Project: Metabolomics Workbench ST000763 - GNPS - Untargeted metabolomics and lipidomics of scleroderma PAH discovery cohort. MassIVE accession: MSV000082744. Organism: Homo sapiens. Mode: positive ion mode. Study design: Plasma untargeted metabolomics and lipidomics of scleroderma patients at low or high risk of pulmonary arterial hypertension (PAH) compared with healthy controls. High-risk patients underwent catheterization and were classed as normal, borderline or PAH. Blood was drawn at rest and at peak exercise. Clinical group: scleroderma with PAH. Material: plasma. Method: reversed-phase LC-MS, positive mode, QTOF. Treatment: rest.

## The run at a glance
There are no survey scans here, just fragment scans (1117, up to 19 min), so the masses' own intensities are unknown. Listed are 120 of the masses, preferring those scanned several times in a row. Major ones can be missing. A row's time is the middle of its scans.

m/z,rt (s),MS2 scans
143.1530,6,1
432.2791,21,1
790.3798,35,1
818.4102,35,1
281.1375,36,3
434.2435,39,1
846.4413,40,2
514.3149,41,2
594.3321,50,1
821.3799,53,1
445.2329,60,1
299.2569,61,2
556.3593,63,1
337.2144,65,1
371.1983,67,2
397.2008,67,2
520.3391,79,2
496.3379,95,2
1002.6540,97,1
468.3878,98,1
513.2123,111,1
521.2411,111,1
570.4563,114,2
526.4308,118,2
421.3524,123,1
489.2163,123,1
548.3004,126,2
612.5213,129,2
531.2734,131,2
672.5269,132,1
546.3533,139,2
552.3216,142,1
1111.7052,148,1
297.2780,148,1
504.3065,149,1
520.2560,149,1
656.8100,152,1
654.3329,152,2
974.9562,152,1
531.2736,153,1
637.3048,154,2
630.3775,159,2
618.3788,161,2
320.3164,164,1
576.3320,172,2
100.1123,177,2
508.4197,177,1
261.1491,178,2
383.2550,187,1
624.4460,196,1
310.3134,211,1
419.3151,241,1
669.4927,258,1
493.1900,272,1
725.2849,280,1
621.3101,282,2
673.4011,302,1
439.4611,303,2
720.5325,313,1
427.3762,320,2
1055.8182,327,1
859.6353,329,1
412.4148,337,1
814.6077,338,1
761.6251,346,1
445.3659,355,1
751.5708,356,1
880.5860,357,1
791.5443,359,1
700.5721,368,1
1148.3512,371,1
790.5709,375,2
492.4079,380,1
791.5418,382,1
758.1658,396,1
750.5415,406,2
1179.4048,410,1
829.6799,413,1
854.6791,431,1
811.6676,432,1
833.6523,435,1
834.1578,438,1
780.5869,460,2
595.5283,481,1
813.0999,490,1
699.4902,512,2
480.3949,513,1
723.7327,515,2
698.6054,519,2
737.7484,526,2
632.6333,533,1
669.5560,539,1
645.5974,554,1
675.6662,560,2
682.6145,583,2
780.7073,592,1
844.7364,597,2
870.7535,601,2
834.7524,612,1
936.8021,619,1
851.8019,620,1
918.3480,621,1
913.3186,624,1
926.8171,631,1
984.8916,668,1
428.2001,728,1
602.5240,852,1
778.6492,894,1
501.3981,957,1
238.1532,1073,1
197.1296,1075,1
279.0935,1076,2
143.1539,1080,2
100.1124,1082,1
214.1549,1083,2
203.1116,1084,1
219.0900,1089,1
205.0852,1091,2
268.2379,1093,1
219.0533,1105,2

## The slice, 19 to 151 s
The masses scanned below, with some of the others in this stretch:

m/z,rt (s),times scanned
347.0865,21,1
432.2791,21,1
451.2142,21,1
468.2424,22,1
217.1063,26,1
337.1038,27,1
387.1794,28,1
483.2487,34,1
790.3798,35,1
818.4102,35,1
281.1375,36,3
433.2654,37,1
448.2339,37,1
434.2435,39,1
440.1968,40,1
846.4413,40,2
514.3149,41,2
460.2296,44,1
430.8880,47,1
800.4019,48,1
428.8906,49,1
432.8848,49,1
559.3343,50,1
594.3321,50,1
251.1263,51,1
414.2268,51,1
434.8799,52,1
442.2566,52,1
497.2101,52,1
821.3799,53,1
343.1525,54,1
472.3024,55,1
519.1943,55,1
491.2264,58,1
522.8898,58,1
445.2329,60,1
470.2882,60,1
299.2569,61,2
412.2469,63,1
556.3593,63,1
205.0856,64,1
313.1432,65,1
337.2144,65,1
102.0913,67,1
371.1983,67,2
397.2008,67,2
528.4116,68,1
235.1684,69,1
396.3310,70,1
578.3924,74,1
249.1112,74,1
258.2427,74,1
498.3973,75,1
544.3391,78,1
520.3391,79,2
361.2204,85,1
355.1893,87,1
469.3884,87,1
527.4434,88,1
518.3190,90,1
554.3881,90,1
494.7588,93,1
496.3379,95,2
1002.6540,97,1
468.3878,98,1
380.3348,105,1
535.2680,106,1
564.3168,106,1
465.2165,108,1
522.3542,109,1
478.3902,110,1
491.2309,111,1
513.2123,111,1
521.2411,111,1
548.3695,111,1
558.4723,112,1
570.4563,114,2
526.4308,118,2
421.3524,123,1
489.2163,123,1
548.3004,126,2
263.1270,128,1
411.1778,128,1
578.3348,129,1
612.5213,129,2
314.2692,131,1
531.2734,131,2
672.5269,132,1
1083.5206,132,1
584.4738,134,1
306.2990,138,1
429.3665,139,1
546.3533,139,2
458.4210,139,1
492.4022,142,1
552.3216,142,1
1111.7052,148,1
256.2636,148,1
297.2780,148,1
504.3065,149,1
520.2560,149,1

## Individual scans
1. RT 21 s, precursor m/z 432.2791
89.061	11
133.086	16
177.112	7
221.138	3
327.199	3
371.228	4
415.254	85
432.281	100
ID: [M+NH4]+ of C18H38O10, probably Nonaethylene glycol, OCCOCCOCCOCCOCCOCCOCCOCCOCCO. Confidence 0.86. Class: Organooxygen compounds.
Peaks:
- 89.061 C4H9O2+ (*CCOCCO)
- 133.086 C6H13O3+ (*CCOCCOCCO)
- 177.112 C8H17O4+ (*CCOCCOCCOCCO)
- 371.228 C16H35O9+ (*OCCOCCOCCOCCOCCOCCOCCOCCO)
- 415.254 C18H39O10+ (loss of NH3)
- 432.281 precursor
Chance of each structure for C18H38O10 [M+NH4]+:
- Nonaethylene glycol, OCCOCCOCCOCCOCCOCCOCCOCCOCCO, p=0.86
- other, p=0.14

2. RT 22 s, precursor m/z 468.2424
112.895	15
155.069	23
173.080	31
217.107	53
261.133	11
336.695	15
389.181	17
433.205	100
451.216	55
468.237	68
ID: Likely formula C20H34O11 ([M+NH4]+, ion C20H38NO11+). Confidence 0.88. Class: Carboxylic acids and derivatives.
Peaks:
- 173.080 C8H13O4+
- 217.107 C10H17O5+
- 261.133 C12H21O6+
- 389.181 C18H29O9+
- 433.205 C20H33O10+ (loss of H2O + NH3)
- 451.216 C20H35O11+ (loss of NH3)
Chance of each structure for C20H34O11 [M+NH4]+:
- O=C(O)CCCCC(=O)OCCOCCOC(=O)CCCCC(=O)OCCOCCO (in silico), p=0.11
- other, p=0.89

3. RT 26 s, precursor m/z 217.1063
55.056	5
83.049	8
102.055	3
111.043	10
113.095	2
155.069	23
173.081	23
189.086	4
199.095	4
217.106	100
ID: Tentatively Lactone G (AA-DEG), O=C1CCCCC(=O)OCCOCCO1 (C10H16O5, [M+H]+). Confidence 0.63.
Peaks:
- 55.056 C4H7+ (loss of C6H10O5)
- 83.049 C5H7O+ (loss of C5H10O4)
- 111.043 C6H7O2+ (loss of C4H10O3)
- 113.095 C7H13O+ (loss of C3H4O4)
- 155.069 C8H11O3+ (loss of C2H6O2)
- 173.081 C8H13O4+ (loss of C2H4O)
- 217.106 precursor
Chance of each structure:
- Lactone G (AA-DEG), O=C1CCCCC(=O)OCCOCCO1 as [M+H]+, p=0.63
- bis(2-hydroxyethyl) hexanedioate, O=C(CCCCC(=O)OCCO)OCCO as [M+H-H2O]+, p=0.07
- 6-[2-(2-hydroxyethoxy)ethoxy]-6-oxohexanoic acid, O=C(O)CCCCC(=O)OCCOCCO as [M+H-H2O]+, p=0.06
- other, p=0.24

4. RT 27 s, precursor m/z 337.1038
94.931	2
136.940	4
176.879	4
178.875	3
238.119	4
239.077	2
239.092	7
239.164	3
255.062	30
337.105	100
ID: Best ion formula, uncertain: C18H18NaO5+. Confidence 0.58.
Peaks:
- 239.092 C12H15O5+ (loss of C6H3Na)
- 255.062 C13H12NaO4+ (loss of C5H6O)
- 337.105 precursor

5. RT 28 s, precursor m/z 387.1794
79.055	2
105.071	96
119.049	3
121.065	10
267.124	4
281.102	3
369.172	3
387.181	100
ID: Ion formula C22H27O6+; adduct and structure open. Confidence 0.99.
Peaks:
- 105.071 C8H9+
- 121.065 C8H9O+
- 267.124 C14H19O5+ (loss of C8H8O)
- 387.181 precursor

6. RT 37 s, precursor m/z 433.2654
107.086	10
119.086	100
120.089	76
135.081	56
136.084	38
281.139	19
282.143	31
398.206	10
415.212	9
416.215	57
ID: Low-mass fragments fit 119.086 C9H11+, 107.086 C8H11+.

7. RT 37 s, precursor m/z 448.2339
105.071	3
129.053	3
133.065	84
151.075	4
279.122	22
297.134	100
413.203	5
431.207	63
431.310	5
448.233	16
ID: Likely formula C24H30O7 ([M+NH4]+, ion C24H34NO7+). Confidence 0.97.
Peaks:
- 133.065 C9H9O+
- 151.075 C9H11O2+
- 279.122 C15H19O5+ (loss of C9H15NO2)
- 297.134 C15H21O6+ (loss of C9H13NO)
- 431.207 C24H31O7+ (loss of NH3)
- 448.233 precursor

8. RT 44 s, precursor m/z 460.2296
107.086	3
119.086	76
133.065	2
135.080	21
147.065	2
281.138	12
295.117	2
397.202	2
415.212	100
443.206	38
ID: Likely formula C25H30O7 ([M+NH4]+, ion C25H34NO7+). Confidence 0.94.
Peaks:
- 119.086 C9H11+
- 135.080 C9H11O+
- 281.138 C15H21O5+ (loss of C10H13NO2)
- 415.212 C24H31O6+ (loss of CH3NO)
- 443.206 C25H31O7+ (loss of NH3)

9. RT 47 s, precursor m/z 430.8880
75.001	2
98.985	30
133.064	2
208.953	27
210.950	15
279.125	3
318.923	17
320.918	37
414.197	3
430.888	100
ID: Likely inorganic or metal-containing ion. Confidence 0.80.

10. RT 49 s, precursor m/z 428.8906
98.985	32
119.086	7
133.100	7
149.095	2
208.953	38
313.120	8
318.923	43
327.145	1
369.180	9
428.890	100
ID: Best ion formula, uncertain: C9H16Cl6O4P+. Confidence 0.79. Class: Organic phosphoric acids and derivatives.
Peaks:
- 119.086 C9H11+
- 208.953 C3H8Cl2O4P+
- 428.890 precursor

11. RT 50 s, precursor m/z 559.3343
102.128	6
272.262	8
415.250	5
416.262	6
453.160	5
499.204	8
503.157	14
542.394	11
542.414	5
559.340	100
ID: Low-mass fragments fit 102.128 C6H16N+.

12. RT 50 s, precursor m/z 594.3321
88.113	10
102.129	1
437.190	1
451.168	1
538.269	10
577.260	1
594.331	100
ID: Losses from the precursor: C4H8 to 538.269. Low-mass fragments fit 102.129 C6H16N+, 88.113 C5H14N+. Ranked ion formulas (unconfirmed): C24H52NO15+, score 0.08.

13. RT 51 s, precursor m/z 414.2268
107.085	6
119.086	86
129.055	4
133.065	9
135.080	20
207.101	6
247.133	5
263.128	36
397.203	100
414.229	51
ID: Ion formula C24H32NO5+; adduct and structure open. Confidence 0.99.
Peaks:
- 107.085 C8H11+
- 119.086 C9H11+
- 129.055 C6H9O3+
- 133.065 C9H9O+
- 135.080 C9H11O+
- 207.101 C12H15O3+
- 247.133 C15H19O3+ (loss of C9H13NO2)
- 263.128 C15H19O4+ (loss of C9H13NO)
- 397.203 C24H29O5+ (loss of NH3)
- 414.229 precursor

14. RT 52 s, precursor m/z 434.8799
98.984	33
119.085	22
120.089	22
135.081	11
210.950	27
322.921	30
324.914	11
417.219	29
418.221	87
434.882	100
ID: Likely inorganic or metal-containing ion. This scan alone may not settle the call. Confidence 0.59.

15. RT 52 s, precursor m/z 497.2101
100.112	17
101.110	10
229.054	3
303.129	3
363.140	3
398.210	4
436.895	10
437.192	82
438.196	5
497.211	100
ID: Losses from the precursor: C2H4O2 to 437.192. Low-mass fragments fit 100.112 C6H14N+. Ranked ion formulas (unconfirmed): C27H33N2O5S+, score 0.11.

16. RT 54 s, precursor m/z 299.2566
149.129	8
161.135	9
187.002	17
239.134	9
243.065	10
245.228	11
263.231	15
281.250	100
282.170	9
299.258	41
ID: Likely formula C18H34O3 ([M+H]+, ion C18H35O3+). Confidence 0.94. Class: Fatty Acyls.
Peaks:
- 245.228 C18H29+ (loss of 3 H2O)
- 281.250 C18H33O2+ (loss of H2O)
- 299.258 precursor
Chance of each structure for C18H34O3 [M+H]+:
- 10-Oxooctadecanoic acid, CCCCCCCCC(=O)CCCCCCCCC(=O)O, p=0.16
- FA 18:1+1O, CCCCCCCCC1OC1CCCCCCCC(=O)O, p=0.07
- 9-Oxooctadecanoic acid, CCCCCCCCCC(=O)CCCCCCCC(=O)O, p=0.04
- 8-oxo-octadecanoic acid, CCCCCCCCCCC(=O)CCCCCCC(=O)O, p=0.04
- other, p=0.69

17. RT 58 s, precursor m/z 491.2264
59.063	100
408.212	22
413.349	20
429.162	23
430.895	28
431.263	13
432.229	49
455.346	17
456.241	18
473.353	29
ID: Unassigned.

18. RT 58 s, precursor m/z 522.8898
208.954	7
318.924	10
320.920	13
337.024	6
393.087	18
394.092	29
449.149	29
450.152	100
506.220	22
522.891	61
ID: Likely inorganic or metal-containing ion. This scan alone may not settle the call. Confidence 0.78.

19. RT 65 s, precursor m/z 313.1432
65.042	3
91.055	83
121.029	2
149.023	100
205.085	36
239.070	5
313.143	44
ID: Ion formula C19H21O4+; adduct and structure open. Confidence 1.00. Class: Benzene and substituted derivatives.
Peaks:
- 91.055 C7H7+
- 149.023 C8H5O3+ (loss of C11H16O)
- 205.085 C12H13O3+ (loss of C7H8O)
- 239.070 C15H11O3+ (loss of C4H10O)
- 313.143 precursor

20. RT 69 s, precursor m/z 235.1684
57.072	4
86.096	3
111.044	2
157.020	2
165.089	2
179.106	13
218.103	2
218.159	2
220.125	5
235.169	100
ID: Losses from the precursor: C4H8 to 179.106. Low-mass fragments fit 86.096 C5H12N+. Possible markers: 86.096 (leucine or isoleucine immonium).

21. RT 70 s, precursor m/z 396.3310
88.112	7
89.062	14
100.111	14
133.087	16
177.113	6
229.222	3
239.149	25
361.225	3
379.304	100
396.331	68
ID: Likely formula C20H42O6 ([M+NH4]+, ion C20H46NO6+). Confidence 0.95. Class: Organooxygen compounds.
Peaks:
- 133.087 C6H13O3+
- 177.113 C8H17O4+
- 239.149 C10H23O6+ (loss of C10H23N)
- 379.304 C20H43O6+ (loss of NH3)
- 396.331 precursor
Chance of each structure for C20H42O6 [M+NH4]+:
- 2-[2-[2-[2-(2-decoxyethoxy)ethoxy]ethoxy]ethoxy]ethanol, CCCCCCCCCCOCCOCCOCCOCCOCCO, p=0.35
- CC(C)CCCCCCCOCCOCCOCCOCCOCCO, p=0.11
- CCCCCCC(C)CCOCCOCCOCCOCCOCCO, p=0.05
- CCCCC(C)CCCCOCCOCCOCCOCCOCCO, p=0.05
- CCCCCCCC(C)COCCOCCOCCOCCOCCO, p=0.05
- other, p=0.39

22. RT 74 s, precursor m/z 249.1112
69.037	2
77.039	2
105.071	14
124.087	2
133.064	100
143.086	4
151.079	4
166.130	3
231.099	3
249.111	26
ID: Ion formula C14H17O4+; adduct and structure open. Confidence 1.00.
Peaks:
- 105.071 C8H9+ (loss of C6H8O4)
- 133.064 C9H9O+ (loss of C5H8O3)
- 249.111 precursor

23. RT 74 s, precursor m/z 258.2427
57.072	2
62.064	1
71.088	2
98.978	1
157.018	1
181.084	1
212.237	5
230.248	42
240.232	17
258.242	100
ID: Likely formula C15H31NO2 ([M+H]+, ion C15H32NO2+). Confidence 0.92.
Peaks:
- 212.237 C14H30N+ (loss of CH2O2)
- 230.248 C14H32NO+ (loss of CO)
- 240.232 C15H30NO+ (loss of H2O)
- 258.242 precursor

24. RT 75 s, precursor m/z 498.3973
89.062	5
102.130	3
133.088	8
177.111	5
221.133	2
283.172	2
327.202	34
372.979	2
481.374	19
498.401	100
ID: Ion formula C25H56NO8+; adduct and structure open. Confidence 0.98. Class: Organooxygen compounds.
Peaks:
- 177.111 C8H17O4+
- 327.202 C14H31O8+ (loss of C11H25N)
- 481.374 C25H53O8+ (loss of NH3)
- 498.401 precursor

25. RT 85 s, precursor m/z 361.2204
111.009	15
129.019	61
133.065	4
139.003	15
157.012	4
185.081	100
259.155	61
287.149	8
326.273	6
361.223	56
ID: Ion formula C18H33O7+; adduct and structure open. Confidence 1.00. Class: Carboxylic acids and derivatives.
Peaks:
- 111.009 C5H3O3+
- 129.019 C5H5O4+
- 133.065 C9H9O+
- 157.012 C6H5O5+
- 185.081 C9H13O4+ (loss of C9H20O3)
- 259.155 C13H23O5+ (loss of C5H10O2)
- 287.149 C14H23O6+ (loss of C4H10O)
- 361.223 precursor

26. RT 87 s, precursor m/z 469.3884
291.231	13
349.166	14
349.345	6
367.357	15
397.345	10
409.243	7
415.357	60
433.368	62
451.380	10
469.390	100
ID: Likely formula C28H52O5 ([M+H]+, ion C28H53O5+). Confidence 0.87.
Peaks:
- 349.345 C24H45O+ (loss of C4H8O4)
- 367.357 C24H47O2+ (loss of C4H6O3)
- 397.345 C28H45O+
- 415.357 C28H47O2+ (loss of 3 H2O)
- 433.368 C28H49O3+ (loss of 2 H2O)
- 451.380 C28H51O4+ (loss of H2O)
- 469.390 precursor

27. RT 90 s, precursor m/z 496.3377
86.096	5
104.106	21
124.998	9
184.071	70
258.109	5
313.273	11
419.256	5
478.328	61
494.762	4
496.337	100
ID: C24H50NO7P, seen as [M+H]+: LPC 16:0. Branching and the place of the chain on the backbone are not determined. Belongs to lysophosphatidylcholine.
Peaks:
- 86.096 C5H12N+
- 104.106 C5H14NO+
- 258.109 C8H21NO6P+
- 313.273 C19H37O3+ (loss of C5H14NO4P)
- 478.328 C24H49NO6P+ (loss of H2O)
- 496.337 precursor

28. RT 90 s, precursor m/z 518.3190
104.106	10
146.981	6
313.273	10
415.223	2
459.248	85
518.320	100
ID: [M+Na]+ of LPC 16:0, C24H50NO7P; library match, given at the level the spectrum supports. Belongs to lysophosphatidylcholine.
Peaks:
- 104.106 C5H14NO+
- 146.981 C2H5NaO4P+
- 313.273 C19H37O3+
- 459.248 C21H41NaO7P+ (loss of C3H9N)
- 518.320 precursor

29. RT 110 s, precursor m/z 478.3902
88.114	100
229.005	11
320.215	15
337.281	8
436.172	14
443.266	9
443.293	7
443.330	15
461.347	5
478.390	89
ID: Ion formula C29H52NO4+; adduct and structure open. This scan alone may not settle the call.

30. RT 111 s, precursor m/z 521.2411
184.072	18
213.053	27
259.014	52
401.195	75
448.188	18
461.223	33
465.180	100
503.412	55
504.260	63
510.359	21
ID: Losses from the precursor: C4H8 to 465.180, C2H4O2 to 461.223.

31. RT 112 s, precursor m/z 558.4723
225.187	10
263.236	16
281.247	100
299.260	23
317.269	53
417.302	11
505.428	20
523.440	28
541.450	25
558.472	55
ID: Best ion formula, uncertain: C32H64NO6+. Confidence 0.89.
Peaks:
- 225.187 C14H25O2+
- 263.236 C18H31O+
- 281.247 C18H33O2+
- 299.260 C18H35O3+
- 317.269 C18H37O4+
- 505.428 C32H57O4+ (loss of 2 H2O + NH3)
- 523.440 C32H59O5+ (loss of H2O + NH3)
- 541.450 C32H61O6+ (loss of NH3)
- 558.472 precursor

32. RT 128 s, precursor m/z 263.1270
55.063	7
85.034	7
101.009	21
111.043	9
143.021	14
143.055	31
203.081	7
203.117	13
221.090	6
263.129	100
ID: Best ion formula, uncertain: C15H19O4+. The call may need more than this one scan.

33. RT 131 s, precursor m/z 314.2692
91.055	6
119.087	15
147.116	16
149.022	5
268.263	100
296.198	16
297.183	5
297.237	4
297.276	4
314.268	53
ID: Likely formula C18H35NO3 ([M+H]+, ion C18H36NO3+). Confidence 0.80.
Peaks:
- 91.055 C7H7+
- 147.116 C11H15+
- 268.263 C17H34NO+ (loss of CH2O2)
- 314.268 precursor

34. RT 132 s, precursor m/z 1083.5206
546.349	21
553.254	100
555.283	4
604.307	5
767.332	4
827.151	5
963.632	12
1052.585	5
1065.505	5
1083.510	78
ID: Best ion formula, uncertain: C66H76NaO12+. Another ion of the same compound would help confirm this.

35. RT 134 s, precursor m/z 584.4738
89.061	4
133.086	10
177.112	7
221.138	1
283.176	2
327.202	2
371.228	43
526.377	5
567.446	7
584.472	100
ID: [M+NH4]+ of C30H62O9; a weak lead is CCCCCCCCCCCCCCOCCOCCOCCOCCOCCOCCOCCOCCO or something close to it. Confidence 0.51. Class: Organooxygen compounds.
Peaks:
- 89.061 C4H9O2+
- 133.086 C6H13O3+
- 177.112 C8H17O4+
- 327.202 C14H31O8+
- 371.228 C16H35O9+
- 567.446 C30H63O9+ (loss of NH3)
- 584.472 precursor
Chance of each structure for C30H62O9 [M+NH4]+:
- CCCCCCCCCCCCCCOCCOCCOCCOCCOCCOCCOCCOCCO, p=0.39
- CCCCCCCCCCCCC(C)OCCOCCOCCOCCOCCOCCOCCOCCO (in silico), p=0.05
- other, p=0.56

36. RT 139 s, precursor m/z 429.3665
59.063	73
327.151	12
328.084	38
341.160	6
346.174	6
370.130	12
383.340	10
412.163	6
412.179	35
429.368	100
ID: Best ion formula, uncertain: C24H49N2O4+. Another ion of the same compound would help confirm this.

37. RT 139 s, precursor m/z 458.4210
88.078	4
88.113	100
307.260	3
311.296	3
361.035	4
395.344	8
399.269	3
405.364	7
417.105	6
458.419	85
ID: Low-mass fragments fit 88.113 C5H14N+. Ranked ion formulas (unconfirmed): C27H56NO4+, score 0.26.

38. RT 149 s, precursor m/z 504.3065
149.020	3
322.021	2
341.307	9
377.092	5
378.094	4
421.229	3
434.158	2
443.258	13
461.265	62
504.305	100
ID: [M+Na]+ of LPE 18:0, C23H48NO7P; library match, given at the level the spectrum supports. The spectrum gives chain length, not branching or attachment site. Class: lysophosphatidylethanolamine.
Peaks:
- 341.307 C21H41O3+ (loss of C2H7NNaO4P)
- 443.258 C21H41NaO6P+ (loss of C2H7NO)
- 461.265 C21H43NaO7P+ (loss of C2H5N)
- 504.305 precursor

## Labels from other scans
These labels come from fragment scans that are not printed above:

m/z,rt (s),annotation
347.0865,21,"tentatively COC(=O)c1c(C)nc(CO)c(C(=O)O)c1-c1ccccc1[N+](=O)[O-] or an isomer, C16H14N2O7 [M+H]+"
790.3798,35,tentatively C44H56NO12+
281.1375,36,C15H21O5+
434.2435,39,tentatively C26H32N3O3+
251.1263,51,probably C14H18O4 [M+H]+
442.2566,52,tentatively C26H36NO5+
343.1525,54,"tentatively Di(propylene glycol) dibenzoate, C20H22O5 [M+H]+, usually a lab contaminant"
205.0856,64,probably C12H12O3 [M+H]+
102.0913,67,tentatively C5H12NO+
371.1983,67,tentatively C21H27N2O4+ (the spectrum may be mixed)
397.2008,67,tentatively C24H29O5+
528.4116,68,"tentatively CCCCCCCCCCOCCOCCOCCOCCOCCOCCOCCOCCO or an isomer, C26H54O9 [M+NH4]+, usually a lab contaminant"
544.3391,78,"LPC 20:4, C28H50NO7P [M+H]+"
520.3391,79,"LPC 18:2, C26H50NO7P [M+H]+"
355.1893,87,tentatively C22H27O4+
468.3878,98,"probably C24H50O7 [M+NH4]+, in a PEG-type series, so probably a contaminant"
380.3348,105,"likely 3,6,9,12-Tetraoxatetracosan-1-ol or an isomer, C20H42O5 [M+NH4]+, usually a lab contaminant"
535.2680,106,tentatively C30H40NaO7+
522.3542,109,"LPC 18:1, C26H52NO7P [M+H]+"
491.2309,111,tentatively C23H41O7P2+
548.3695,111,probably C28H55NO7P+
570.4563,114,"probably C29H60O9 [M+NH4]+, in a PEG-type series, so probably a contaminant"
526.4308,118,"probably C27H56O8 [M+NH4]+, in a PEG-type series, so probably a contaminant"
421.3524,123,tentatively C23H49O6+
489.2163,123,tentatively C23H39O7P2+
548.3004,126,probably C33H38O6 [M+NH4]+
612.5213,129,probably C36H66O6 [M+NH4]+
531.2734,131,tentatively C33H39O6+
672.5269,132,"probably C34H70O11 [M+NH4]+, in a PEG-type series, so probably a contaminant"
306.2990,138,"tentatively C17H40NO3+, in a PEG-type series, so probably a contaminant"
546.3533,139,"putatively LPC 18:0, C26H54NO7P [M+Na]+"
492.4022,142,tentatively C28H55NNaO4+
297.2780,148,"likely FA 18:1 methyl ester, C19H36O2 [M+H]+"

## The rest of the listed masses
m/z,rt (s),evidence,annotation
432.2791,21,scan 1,"likely Nonaethylene glycol, C18H38O10 [M+NH4]+, usually a lab contaminant"
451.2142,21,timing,probably [M+H]+ of the molecule that gives 468.2424 (C20H34O11)
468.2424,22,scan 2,probably C20H34O11 [M+NH4]+
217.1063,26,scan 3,"tentatively Lactone G (AA-DEG), C10H16O5 [M+H]+, usually a lab contaminant"
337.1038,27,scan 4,tentatively C18H18NaO5+
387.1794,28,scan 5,C22H27O6+
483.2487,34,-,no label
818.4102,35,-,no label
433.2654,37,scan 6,no label
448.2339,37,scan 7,probably C24H30O7 [M+NH4]+
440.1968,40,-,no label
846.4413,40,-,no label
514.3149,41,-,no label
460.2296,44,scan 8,probably C25H30O7 [M+NH4]+
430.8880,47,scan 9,probably an inorganic or metal-containing ion
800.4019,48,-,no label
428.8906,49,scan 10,tentatively C9H16Cl6O4P+
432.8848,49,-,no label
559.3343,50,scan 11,no label
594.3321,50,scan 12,no label
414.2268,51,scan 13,C24H32NO5+
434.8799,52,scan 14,probably an inorganic or metal-containing ion
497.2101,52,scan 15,no label
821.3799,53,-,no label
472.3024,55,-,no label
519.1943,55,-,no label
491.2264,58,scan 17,no label
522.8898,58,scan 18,probably an inorganic or metal-containing ion
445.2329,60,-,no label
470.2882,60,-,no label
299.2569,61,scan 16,probably C18H34O3 [M+H]+
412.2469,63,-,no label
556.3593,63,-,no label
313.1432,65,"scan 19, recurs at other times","C19H21O4+ (perhaps background, or a peak's tail)"
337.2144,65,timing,probably [M+K]+ of the molecule that gives 299.2569 (C18H34O3)
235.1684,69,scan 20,no label
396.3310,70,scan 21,probably C20H42O6 [M+NH4]+
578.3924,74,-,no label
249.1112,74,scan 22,C14H17O4+
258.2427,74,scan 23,probably C15H31NO2 [M+H]+
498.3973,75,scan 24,C25H56NO8+
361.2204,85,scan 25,C18H33O7+
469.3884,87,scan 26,probably C28H52O5 [M+H]+
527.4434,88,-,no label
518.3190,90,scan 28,"putatively LPC 16:0, C24H50NO7P [M+Na]+"
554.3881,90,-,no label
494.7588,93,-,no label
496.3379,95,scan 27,"putatively LPC 16:0, C24H50NO7P [M+H]+"
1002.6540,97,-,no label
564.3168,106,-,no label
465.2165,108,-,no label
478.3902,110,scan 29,probably C29H52NO4+
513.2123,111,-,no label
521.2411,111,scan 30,no label
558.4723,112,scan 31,tentatively C32H64NO6+
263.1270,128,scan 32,tentatively C15H19O4+
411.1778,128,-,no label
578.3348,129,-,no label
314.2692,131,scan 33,probably C18H35NO3 [M+H]+
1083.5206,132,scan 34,tentatively C66H76NaO12+
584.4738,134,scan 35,"tentatively CCCCCCCCCCCCCCOCCOCCOCCOCCOCCOCCOCCOCCO or an isomer, C30H62O9 [M+NH4]+, usually a lab contaminant"
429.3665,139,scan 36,tentatively C24H49N2O4+
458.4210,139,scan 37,no label
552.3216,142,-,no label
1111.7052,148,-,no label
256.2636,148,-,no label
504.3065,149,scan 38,"putatively LPE 18:0, C23H48NO7P [M+Na]+"
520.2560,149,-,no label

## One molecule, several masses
- At 22 s, 2 masses probably come from one molecule, C20H34O11: 468.2424 [M+NH4]+ and 451.2142 [M+H]+.
- At 61 s, 2 masses probably come from one molecule, C18H34O3: 299.2569 [M+H]+ and 337.2144 [M+K]+.